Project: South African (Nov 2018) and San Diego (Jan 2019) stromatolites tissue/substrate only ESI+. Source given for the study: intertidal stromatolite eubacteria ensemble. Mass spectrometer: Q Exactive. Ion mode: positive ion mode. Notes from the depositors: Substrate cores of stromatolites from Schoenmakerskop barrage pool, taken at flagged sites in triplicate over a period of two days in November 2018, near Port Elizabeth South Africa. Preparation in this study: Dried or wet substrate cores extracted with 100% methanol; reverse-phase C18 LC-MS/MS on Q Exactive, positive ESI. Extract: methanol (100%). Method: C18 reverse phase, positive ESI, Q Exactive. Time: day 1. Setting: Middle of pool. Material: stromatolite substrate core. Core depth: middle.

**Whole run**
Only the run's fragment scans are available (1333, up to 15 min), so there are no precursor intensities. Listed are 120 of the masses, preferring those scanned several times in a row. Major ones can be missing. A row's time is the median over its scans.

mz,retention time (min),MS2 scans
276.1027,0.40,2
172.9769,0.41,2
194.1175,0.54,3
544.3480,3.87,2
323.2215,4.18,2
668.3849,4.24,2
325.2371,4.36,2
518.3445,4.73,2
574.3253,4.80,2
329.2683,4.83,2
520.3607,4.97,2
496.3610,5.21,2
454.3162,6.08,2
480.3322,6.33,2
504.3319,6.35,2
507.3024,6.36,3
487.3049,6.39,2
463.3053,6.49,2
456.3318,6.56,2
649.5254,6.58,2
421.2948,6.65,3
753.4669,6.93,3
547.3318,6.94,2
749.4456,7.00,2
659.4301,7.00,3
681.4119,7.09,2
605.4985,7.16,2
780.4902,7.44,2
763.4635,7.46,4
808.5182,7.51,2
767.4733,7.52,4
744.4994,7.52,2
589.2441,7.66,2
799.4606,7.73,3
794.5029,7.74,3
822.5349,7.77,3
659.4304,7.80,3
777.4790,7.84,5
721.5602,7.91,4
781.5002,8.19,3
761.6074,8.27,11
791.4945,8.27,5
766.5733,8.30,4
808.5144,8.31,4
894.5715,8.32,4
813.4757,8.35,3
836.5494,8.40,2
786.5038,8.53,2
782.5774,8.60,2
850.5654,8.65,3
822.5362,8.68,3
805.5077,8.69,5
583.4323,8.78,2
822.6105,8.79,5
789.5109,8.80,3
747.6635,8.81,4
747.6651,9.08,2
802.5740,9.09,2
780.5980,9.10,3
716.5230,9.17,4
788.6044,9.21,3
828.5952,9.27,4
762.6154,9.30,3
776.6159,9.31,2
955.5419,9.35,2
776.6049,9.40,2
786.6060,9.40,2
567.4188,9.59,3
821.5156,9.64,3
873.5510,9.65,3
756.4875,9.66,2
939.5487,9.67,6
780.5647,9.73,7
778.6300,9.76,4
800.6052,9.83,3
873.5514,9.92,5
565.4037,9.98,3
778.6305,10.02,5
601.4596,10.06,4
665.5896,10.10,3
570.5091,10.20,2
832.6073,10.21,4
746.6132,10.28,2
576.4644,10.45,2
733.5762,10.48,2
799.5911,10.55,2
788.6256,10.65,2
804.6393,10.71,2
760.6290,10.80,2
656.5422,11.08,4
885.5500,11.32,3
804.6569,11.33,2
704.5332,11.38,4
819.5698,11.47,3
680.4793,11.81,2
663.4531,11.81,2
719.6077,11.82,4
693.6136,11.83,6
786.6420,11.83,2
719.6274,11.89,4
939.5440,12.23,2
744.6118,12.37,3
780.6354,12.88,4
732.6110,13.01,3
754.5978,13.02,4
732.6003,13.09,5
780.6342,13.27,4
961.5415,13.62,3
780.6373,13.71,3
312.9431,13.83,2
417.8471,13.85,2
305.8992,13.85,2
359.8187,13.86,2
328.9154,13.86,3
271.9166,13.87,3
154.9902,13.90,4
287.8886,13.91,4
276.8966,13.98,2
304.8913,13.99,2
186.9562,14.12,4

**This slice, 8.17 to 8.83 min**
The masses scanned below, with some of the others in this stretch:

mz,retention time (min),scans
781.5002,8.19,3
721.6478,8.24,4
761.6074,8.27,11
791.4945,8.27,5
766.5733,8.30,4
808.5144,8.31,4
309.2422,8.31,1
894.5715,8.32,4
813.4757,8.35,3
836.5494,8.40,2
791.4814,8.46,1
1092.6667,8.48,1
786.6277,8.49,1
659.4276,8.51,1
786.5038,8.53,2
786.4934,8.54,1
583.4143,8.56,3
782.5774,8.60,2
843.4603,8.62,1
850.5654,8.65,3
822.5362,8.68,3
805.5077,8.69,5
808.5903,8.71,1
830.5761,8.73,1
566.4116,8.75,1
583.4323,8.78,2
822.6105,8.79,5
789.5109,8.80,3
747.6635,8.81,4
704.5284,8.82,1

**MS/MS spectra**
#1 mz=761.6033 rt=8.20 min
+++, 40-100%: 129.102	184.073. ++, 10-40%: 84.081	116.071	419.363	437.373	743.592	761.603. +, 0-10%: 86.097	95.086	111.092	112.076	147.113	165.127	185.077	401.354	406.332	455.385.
Neutral losses: H2O to 743.592. Fragments with one fitting formula: 147.113 C6H15N2O2+, 129.102 C6H13N2O+, 116.071 C5H10NO2+, 86.097 C5H12N+, 84.081 C5H10N+. Possible markers: 84.081 (lysine or pipecolate immonium). No formula scored well. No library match.

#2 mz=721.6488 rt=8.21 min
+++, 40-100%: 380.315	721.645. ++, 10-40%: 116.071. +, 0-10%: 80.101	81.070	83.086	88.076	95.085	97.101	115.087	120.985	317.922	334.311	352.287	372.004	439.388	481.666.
Fragments with one fitting formula: 116.071 C5H10NO2+, 115.087 C5H11N2O+, 97.101 C7H13+, 95.085 C7H11+, 83.086 C6H11+. No formula scored well. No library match.

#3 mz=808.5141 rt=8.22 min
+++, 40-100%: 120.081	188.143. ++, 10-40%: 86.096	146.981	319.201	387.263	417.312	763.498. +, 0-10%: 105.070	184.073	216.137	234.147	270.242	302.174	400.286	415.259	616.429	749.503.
Fragments with one fitting formula: 120.081 C8H10N+, 105.070 C8H9+, 86.096 C5H12N+. Possible markers: 120.081 (phenylalanine immonium). No formula scored well. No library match.

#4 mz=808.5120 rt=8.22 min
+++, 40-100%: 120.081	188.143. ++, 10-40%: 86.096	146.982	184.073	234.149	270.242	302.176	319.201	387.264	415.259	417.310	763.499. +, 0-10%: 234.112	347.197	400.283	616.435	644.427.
Ion formula probably C49H71NNaO7+. This ion alone may not settle the call.

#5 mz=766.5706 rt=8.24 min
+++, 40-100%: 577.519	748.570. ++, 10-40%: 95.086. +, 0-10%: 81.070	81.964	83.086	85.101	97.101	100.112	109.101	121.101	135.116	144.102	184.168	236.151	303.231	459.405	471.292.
Fragments with one fitting formula: 97.101 C7H13+, 95.086 C7H11+, 85.101 C6H13+, 83.086 C6H11+, 81.070 C6H9+. No formula scored well. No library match.

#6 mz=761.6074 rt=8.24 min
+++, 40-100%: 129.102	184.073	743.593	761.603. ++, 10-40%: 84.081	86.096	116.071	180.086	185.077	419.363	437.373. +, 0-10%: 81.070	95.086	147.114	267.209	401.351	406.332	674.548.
Fragments with one fitting formula: 129.102 C6H13N2O+, 116.071 C5H10NO2+, 86.096 C5H12N+, 84.081 C5H10N+, 81.070 C6H9+. Possible markers: 84.081 (lysine or pipecolate immonium). No formula scored well. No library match.

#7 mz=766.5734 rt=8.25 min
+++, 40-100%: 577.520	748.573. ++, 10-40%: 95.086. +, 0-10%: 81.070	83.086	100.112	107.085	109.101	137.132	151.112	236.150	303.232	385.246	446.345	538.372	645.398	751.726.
Fragments with one fitting formula: 100.112 C6H14N+, 95.086 C7H11+, 83.086 C6H11+, 81.070 C6H9+. No formula scored well. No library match.

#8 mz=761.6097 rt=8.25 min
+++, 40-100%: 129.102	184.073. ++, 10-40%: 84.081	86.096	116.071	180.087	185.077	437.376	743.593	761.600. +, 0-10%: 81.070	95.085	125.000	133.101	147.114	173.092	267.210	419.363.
Fragments with one fitting formula: 133.101 C10H13+, 129.102 C6H13N2O+, 116.071 C5H10NO2+, 86.096 C5H12N+, 84.081 C5H10N+. Possible markers: 84.081 (lysine or pipecolate immonium). No formula scored well. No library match.

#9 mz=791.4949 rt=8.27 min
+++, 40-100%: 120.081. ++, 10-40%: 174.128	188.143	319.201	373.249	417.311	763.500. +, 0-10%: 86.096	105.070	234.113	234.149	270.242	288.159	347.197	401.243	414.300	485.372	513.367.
Neutral losses: CO to 763.500. Assigned ions: 319.201 C18H27N2O3+, 188.143 C13H18N+, 174.128 C12H16N+, 120.081 C8H10N+. Ion formula probably C45H67N4O8+.

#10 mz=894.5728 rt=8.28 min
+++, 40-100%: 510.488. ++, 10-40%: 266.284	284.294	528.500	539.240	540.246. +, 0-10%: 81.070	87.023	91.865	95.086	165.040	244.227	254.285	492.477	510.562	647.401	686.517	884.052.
Fragments with one fitting formula: 95.086 C7H11+, 81.070 C6H9+. No formula scored well. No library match.

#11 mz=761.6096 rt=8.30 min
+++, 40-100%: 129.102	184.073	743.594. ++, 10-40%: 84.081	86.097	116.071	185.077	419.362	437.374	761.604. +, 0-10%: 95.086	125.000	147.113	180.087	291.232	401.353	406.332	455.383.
Fragments with one fitting formula: 129.102 C6H13N2O+, 116.071 C5H10NO2+, 95.086 C7H11+, 86.097 C5H12N+, 84.081 C5H10N+. Possible markers: 84.081 (lysine or pipecolate immonium). No formula scored well. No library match.

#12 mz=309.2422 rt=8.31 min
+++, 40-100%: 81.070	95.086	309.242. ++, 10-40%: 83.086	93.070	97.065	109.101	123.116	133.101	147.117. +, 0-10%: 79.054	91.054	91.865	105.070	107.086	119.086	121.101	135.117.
Assigned product ions: 95.086 C7H11+, 81.070 C6H9+. A weak lead: MG 16:2, C19H34O4, [M+H-H2O]+.

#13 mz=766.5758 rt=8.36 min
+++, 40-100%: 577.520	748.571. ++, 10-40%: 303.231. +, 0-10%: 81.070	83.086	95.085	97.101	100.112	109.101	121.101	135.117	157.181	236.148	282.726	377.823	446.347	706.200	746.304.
Fragments with one fitting formula: 109.101 C8H13+, 95.085 C7H11+, 81.070 C6H9+. No formula scored well. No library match.

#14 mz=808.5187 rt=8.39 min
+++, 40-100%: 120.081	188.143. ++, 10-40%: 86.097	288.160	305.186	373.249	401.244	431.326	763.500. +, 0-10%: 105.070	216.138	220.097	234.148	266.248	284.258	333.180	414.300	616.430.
Fragments: 305.186 C17H25N2O3+, 188.143 C13H18N+, 120.081 C8H10N+. Ion formula probably C45H70N5O8+.

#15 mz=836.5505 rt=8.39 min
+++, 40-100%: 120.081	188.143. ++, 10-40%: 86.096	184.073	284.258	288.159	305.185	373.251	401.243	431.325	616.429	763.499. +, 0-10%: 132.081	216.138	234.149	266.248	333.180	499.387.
Fragments with one fitting formula: 132.081 C9H10N+, 120.081 C8H10N+, 86.096 C5H12N+. Possible markers: 120.081 (phenylalanine immonium). No formula scored well. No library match.

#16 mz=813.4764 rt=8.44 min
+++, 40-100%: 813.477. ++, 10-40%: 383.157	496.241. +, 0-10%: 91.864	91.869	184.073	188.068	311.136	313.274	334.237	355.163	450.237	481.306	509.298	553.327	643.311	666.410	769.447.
Ion formula probably C45H66N4NaO8+. This ion alone may not settle the call.

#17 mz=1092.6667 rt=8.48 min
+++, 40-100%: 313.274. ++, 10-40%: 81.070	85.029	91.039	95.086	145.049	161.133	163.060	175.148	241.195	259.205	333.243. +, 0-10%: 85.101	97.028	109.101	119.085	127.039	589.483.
Fragments with one fitting formula: 161.133 C12H17+, 95.086 C7H11+, 91.039 C3H7O3+, 85.029 C4H5O2+, 81.070 C6H9+. No formula scored well. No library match.

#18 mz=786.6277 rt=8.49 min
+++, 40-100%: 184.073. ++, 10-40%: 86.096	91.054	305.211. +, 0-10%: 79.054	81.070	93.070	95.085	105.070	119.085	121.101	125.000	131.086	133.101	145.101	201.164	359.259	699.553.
Fragments with one fitting formula: 133.101 C10H13+, 105.070 C8H9+, 93.070 C7H9+, 91.054 C7H7+, 86.096 C5H12N+. No formula scored well. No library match.

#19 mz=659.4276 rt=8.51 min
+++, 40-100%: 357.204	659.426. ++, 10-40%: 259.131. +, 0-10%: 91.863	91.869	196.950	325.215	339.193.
Fragments: 357.204 C20H30NaO4+, 259.131 C14H20NaO3+. Ion formula probably C40H60NaO6+.
Structure candidates for C40H60O6 [M+Na]+, most likely first:
  Mactraxanthin, CC(C=CC=C(C)C=CC1(O)C(C)(C)CC(O)CC1(C)O)=CC=CC=C(C)C=CC=C(C)C=CC1(O)C(C)(C)CC(O)CC1(C)O 0.11
  other 0.89

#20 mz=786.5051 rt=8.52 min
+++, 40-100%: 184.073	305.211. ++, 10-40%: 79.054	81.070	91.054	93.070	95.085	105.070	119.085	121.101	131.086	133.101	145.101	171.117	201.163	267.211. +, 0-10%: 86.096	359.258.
Peaks explained: 305.211 C19H29O3+, 184.073 C5H15NO4P+. Level 4: C45H73NO8P+.

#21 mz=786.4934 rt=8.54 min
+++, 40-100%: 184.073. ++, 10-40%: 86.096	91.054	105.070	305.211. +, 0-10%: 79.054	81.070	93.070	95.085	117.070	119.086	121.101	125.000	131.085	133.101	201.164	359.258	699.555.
Fragments with one fitting formula: 133.101 C10H13+, 105.070 C8H9+, 91.054 C7H7+, 86.096 C5H12N+, 79.054 C6H7+. No formula scored well. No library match.

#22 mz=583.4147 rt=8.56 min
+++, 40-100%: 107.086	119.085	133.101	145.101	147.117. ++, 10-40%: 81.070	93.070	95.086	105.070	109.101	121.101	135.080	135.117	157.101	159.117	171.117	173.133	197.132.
Fragments: 173.133 C13H17+, 147.117 C11H15+, 145.101 C11H13+, 133.101 C10H13+, 119.085 C9H11+, 107.086 C8H11+. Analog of Astaxanthin (CC(C=CC=C(C)C=CC1C(C)C(=O)C(=O)CC1(C)C)=CC=CC=C(C)C=CC=C(C)C=CC1C(C)C(=O)C(=O)CC1(C)C); mass difference -13.9793, +H2 -O. (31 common, 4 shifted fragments) Formula C40H54O3, [M+H]+. Reads as a carbonyl reduced to CH2. The scaffold is a hypothesis.

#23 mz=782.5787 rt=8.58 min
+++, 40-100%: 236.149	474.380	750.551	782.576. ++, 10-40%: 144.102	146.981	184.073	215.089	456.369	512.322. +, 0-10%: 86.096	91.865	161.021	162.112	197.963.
Neutral losses: CH4O to 750.551. Fragments with one fitting formula: 144.102 C7H14NO2+, 86.096 C5H12N+. No formula scored well. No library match.

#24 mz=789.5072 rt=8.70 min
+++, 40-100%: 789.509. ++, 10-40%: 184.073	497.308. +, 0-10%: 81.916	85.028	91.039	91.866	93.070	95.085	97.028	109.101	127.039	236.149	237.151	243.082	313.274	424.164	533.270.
Fragments with one fitting formula: 127.039 C6H7O3+, 95.085 C7H11+, 93.070 C7H9+, 91.039 C3H7O3+, 85.028 C4H5O2+. No formula scored well. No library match.

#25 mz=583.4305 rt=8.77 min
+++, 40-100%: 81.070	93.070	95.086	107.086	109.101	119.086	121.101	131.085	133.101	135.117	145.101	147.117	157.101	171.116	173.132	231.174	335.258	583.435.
Fragments with one fitting formula: 133.101 C10H13+, 119.086 C9H11+, 107.086 C8H11+, 95.086 C7H11+, 81.070 C6H9+. Formula candidates: C32H59N2O7+ 0.42. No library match.

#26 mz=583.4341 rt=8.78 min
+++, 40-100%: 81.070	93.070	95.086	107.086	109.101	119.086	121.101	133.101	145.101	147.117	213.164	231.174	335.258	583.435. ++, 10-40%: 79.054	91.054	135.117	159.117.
Assigned product ions: 335.258 C21H35O3+, 231.174 C16H23O+, 133.101 C10H13+, 95.086 C7H11+, 93.070 C7H9+, 81.070 C6H9+. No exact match. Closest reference: DG 36:6 ([M+H]+ 613.4827), shifted by -30.0470 (-C2H6). 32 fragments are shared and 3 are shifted. So [M+H]+ of C37H58O5. The scaffold is a hypothesis.

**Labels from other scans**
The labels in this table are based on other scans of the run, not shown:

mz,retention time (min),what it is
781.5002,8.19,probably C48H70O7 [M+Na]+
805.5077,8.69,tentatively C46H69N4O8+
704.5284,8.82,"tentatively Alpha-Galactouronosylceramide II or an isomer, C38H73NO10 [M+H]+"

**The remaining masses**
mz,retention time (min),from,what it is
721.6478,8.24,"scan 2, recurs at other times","not assigned (perhaps background, or a peak's tail)"
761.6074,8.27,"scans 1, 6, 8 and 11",not assigned
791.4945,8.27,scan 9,tentatively C45H67N4O8+
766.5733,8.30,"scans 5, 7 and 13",not assigned
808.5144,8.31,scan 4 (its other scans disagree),tentatively C49H71NNaO7+
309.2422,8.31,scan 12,"tentatively MG 16:2, C19H34O4 [M+H-H2O]+"
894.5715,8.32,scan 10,not assigned
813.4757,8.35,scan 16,tentatively C45H66N4NaO8+
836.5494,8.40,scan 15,not assigned
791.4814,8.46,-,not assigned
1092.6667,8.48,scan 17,not assigned
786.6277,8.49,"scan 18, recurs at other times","not assigned (perhaps background, or a peak's tail)"
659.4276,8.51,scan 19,tentatively C40H60NaO6+
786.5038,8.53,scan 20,C45H73NO8P+
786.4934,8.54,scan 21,not assigned
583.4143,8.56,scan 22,probably C40H54O3 [M+H]+
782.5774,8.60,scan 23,not assigned
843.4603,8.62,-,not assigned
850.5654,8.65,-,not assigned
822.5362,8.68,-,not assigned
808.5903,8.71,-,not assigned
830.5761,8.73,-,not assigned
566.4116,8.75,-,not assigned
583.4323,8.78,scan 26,probably C37H58O5 [M+H]+
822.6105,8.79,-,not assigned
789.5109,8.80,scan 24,not assigned
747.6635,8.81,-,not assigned